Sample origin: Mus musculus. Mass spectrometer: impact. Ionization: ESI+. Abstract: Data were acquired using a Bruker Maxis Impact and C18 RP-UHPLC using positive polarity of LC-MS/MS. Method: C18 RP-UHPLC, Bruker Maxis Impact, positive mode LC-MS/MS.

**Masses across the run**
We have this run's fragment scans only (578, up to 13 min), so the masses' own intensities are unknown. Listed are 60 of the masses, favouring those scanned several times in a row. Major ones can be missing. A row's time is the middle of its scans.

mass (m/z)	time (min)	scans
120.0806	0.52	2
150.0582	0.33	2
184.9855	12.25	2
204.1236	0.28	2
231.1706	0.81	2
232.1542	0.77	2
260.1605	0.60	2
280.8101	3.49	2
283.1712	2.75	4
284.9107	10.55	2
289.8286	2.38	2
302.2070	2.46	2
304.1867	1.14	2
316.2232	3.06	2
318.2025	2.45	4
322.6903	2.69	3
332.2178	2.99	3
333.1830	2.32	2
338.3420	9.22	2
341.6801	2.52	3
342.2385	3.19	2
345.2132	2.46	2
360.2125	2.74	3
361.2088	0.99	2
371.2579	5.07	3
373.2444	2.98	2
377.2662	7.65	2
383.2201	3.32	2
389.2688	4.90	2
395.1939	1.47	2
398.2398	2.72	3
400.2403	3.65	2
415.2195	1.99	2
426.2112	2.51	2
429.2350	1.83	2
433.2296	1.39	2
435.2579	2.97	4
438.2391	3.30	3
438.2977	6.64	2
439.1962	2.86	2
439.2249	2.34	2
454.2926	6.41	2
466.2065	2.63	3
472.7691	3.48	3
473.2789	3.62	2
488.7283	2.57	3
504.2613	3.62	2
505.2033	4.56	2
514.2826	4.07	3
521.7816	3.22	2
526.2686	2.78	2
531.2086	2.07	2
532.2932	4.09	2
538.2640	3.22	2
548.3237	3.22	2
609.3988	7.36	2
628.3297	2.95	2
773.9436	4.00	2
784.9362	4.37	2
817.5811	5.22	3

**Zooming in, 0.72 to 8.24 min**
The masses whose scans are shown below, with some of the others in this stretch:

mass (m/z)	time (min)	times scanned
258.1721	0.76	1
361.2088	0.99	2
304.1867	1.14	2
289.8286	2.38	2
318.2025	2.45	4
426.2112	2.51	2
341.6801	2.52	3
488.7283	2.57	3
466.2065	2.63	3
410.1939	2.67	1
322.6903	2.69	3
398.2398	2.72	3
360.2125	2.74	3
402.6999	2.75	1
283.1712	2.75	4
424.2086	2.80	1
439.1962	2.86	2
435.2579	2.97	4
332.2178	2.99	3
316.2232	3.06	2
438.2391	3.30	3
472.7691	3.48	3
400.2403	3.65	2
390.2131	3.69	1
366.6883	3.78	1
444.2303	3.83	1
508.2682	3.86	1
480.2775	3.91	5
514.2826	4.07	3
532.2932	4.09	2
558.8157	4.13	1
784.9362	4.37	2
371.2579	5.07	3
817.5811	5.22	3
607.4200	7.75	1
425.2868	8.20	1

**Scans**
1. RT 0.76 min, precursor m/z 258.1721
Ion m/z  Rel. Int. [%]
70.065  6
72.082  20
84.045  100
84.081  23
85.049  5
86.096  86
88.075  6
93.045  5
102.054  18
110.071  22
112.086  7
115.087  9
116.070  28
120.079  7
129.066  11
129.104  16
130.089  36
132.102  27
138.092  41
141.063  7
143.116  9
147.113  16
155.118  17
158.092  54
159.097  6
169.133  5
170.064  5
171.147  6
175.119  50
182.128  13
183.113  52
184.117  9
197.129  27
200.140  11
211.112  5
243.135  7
Low-mass fragments fit 138.092 C8H12NO+, 132.102 C6H14NO2+, 110.071 C5H8N3+, 93.045 C5H5N2+, 86.096 C5H12N+, 84.081 C5H10N+, 84.045 C4H6NO+, 70.065 C4H8N+.

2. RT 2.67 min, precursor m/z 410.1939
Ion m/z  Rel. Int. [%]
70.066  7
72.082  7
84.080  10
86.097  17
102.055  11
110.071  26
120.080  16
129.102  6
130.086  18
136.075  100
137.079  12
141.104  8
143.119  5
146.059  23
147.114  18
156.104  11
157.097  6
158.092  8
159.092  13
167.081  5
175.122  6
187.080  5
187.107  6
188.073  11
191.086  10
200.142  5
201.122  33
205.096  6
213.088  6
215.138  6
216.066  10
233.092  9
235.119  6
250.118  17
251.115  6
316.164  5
Best ion formula, uncertain: C19H28N3O7+. This scan alone may not settle the call. Estimated probability 0.76.
Peaks: 250.118 C12H16N3O3+ (C7H12O4 lost); 233.092 C12H13N2O3+ (C7H15NO4 lost); 215.138 C10H19N2O3+ (C9H9NO4 lost); 205.096 C11H13N2O2+; 201.122 C9H17N2O3+; 200.142 C14H18N+; 187.107 C8H15N2O3+; 167.081 C8H11N2O2+; 159.092 C10H11N2+; 158.092 C6H12N3O2+; 157.097 C7H13N2O2+; 146.059 C9H8NO+; 143.119 C7H15N2O+; 136.075 C8H10NO+; 130.086 C6H12NO2+; 110.071 C5H8N3+; 102.055 C4H8NO2+; 84.080 C5H10N+; 70.066 C4H8N+
Candidates for C19H27N3O7 [M+H]+, with the chance of each: Leu-Asp-Tyr, CC(C)CC(N)C(=O)NC(CC(=O)O)C(=O)NC(Cc1ccc(O)cc1)C(=O)O 11%; Tyr-Asp-Ile, CCC(C)C(NC(=O)C(CC(=O)O)NC(=O)C(N)Cc1ccc(O)cc1)C(=O)O 5%; Tyr-Asp-Leu, CC(C)CC(NC(=O)C(CC(=O)O)NC(=O)C(N)Cc1ccc(O)cc1)C(=O)O 5%; Asp-Leu-Tyr, CC(C)CC(NC(=O)C(N)CC(=O)O)C(=O)NC(Cc1ccc(O)cc1)C(=O)O 5%; Asp-Ile-Tyr, CCC(C)C(NC(=O)C(N)CC(=O)O)C(=O)NC(Cc1ccc(O)cc1)C(=O)O 3%; none of these 71%

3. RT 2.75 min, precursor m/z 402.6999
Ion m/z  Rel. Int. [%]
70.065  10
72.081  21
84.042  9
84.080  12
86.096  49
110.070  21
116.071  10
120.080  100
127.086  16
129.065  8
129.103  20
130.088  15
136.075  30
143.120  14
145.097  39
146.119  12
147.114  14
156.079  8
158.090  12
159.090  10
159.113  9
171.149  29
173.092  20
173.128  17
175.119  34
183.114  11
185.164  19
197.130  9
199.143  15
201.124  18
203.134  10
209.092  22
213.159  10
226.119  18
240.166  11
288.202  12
Low-mass fragments fit 173.128 C8H17N2O2+, 173.092 C7H13N2O3+, 171.149 C9H19N2O+, 145.097 C6H13N2O2+, 129.065 C5H9N2O2+, 116.071 C5H10NO2+, 86.096 C5H12N+, 84.080 C5H10N+, 72.081 C4H10N+, 70.065 C4H8N+.

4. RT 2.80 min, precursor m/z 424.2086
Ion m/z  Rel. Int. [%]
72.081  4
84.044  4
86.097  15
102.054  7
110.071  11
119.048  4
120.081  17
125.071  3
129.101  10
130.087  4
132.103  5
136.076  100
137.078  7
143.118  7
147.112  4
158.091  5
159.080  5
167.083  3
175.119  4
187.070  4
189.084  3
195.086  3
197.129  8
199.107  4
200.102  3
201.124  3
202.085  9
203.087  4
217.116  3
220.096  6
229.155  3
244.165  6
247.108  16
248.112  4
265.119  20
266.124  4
Ion C20H30N3O7+, likely [M+H]+ of C20H29N3O7; structure open. Estimated probability 0.95.
Peaks: 244.165 C11H22N3O3+ (C9H8O4 lost); 220.096 C12H14NO3+; 202.085 C12H12NO2+; 159.080 C11H11O+; 147.112 C6H15N2O2+; 143.118 C7H15N2O+; 136.076 C8H10NO+; 110.071 C5H8N3+; 102.054 C4H8NO2+; 86.097 C5H12N+; 84.044 C4H6NO+
Candidates for C20H29N3O7 [M+H]+, with the chance of each: Glu-Tyr-Ile, CCC(C)C(NC(=O)C(Cc1ccc(O)cc1)NC(=O)C(N)CCC(=O)O)C(=O)O 6%; Glu-Tyr-Leu, CC(C)CC(NC(=O)C(Cc1ccc(O)cc1)NC(=O)C(N)CCC(=O)O)C(=O)O 5%; none of these 89%

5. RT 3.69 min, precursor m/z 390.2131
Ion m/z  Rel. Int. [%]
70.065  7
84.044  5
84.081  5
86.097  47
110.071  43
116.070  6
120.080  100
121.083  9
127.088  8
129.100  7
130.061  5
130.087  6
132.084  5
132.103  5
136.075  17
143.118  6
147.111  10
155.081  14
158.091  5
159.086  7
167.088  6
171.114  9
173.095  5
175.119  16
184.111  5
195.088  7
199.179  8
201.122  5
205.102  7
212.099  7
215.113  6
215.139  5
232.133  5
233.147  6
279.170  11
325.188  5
Low-mass fragments fit 155.081 C7H11N2O2+, 143.118 C7H15N2O+, 136.075 C8H10NO+, 130.087 C6H12NO2+, 110.071 C5H8N3+, 86.097 C5H12N+, 84.081 C5H10N+, 70.065 C4H8N+.

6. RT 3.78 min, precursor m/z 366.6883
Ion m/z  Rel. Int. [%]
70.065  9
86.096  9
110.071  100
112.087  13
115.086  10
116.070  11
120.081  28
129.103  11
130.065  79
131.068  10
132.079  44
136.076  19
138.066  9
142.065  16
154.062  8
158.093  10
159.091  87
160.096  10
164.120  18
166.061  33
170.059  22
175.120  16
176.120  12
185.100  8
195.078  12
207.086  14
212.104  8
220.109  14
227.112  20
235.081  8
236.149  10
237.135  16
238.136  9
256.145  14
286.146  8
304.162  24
Low-mass fragments fit 159.091 C10H11N2+, 142.065 C10H8N+, 138.066 C6H8N3O+, 130.065 C9H8N+, 116.070 C5H10NO2+, 115.086 C5H11N2O+, 110.071 C5H8N3+, 86.096 C5H12N+, 70.065 C4H8N+.

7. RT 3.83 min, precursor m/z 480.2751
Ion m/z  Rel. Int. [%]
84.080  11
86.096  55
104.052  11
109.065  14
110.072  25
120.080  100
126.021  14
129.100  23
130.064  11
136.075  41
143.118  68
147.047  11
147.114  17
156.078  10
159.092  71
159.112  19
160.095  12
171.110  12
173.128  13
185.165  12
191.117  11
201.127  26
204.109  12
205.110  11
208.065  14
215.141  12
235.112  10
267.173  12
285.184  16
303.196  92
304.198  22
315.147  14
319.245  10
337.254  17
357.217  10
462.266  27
Low-mass fragments fit 173.128 C8H17N2O2+, 159.112 C7H15N2O2+, 159.092 C10H11N2+, 143.118 C7H15N2O+, 136.075 C8H10NO+, 130.064 C9H8N+, 109.065 C7H9O+, 86.096 C5H12N+, 84.080 C5H10N+.

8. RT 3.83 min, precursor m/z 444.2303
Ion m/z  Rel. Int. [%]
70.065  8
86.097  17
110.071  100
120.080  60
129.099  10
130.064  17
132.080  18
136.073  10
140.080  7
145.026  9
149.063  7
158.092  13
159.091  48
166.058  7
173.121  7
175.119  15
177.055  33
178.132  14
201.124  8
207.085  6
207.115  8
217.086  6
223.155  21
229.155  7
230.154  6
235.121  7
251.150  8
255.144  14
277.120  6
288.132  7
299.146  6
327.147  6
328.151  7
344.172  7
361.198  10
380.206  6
Low-mass fragments fit 159.091 C10H11N2+, 158.092 C6H12N3O2+, 110.071 C5H8N3+, 70.065 C4H8N+.

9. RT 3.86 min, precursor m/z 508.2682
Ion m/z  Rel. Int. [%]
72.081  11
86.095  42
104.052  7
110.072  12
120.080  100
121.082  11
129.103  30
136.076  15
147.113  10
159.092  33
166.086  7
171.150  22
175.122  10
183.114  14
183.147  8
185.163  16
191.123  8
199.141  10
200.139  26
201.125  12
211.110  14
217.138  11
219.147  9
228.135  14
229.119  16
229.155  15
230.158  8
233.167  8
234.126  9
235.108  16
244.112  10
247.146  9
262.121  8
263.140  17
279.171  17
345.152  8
Low-mass fragments fit 136.076 C8H10NO+.

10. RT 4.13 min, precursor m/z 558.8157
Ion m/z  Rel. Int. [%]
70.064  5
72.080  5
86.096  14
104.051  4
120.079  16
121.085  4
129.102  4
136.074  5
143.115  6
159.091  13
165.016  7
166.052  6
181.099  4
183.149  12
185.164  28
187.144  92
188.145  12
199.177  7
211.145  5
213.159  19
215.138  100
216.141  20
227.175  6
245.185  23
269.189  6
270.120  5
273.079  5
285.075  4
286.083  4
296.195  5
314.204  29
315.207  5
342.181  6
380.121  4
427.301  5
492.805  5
Low-mass fragments fit 159.091 C10H11N2+, 86.096 C5H12N+.

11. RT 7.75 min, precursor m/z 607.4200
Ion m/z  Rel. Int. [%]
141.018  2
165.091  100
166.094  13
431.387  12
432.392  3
Ion C35H59O8+, likely [M+H]+ of C35H58O8; structure open. Estimated probability 0.81. Class: Prenol lipids.
Peaks: 431.387 C29H51O2+ (C6H8O6 lost); 165.091 C10H13O2+
Candidates for C35H58O8 [M+H]+, with the chance of each: Cc1c(C)c2c(c(C)c1OC1OC(C(=O)O)C(O)C(O)C1O)CCC(C)(CCCC(C)CCCC(C)CCCC(C)C)O2 (in silico) 20%; none of these 80%

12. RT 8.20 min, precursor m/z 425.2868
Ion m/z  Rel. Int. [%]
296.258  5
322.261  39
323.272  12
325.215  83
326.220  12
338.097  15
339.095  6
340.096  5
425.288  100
Best ion formula, uncertain: C22H42NaO6+. This ion alone may not settle the call.

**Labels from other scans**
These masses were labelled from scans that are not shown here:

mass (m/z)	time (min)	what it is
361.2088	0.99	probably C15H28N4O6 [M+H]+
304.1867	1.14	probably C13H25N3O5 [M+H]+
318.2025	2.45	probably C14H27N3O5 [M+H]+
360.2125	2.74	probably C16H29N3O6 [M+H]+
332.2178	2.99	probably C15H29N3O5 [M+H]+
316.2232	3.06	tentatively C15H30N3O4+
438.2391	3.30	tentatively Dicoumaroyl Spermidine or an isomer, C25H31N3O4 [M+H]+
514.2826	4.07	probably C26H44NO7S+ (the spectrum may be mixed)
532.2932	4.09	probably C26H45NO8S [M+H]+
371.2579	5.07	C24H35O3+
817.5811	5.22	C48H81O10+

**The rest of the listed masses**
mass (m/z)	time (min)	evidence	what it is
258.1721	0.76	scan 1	not assigned
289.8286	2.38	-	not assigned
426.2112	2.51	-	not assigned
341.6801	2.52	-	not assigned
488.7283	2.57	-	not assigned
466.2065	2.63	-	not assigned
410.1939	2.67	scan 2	tentatively C19H28N3O7+
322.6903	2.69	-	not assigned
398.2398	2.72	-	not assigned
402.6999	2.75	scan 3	not assigned
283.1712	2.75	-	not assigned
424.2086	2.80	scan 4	probably C20H29N3O7 [M+H]+
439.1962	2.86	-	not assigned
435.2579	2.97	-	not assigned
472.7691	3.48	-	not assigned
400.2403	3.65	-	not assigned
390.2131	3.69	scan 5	not assigned
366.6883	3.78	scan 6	not assigned
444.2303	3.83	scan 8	not assigned
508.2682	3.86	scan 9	not assigned
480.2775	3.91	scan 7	not assigned
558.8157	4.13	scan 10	not assigned
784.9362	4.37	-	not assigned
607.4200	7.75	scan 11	probably C35H58O8 [M+H]+
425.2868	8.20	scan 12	tentatively C22H42NaO6+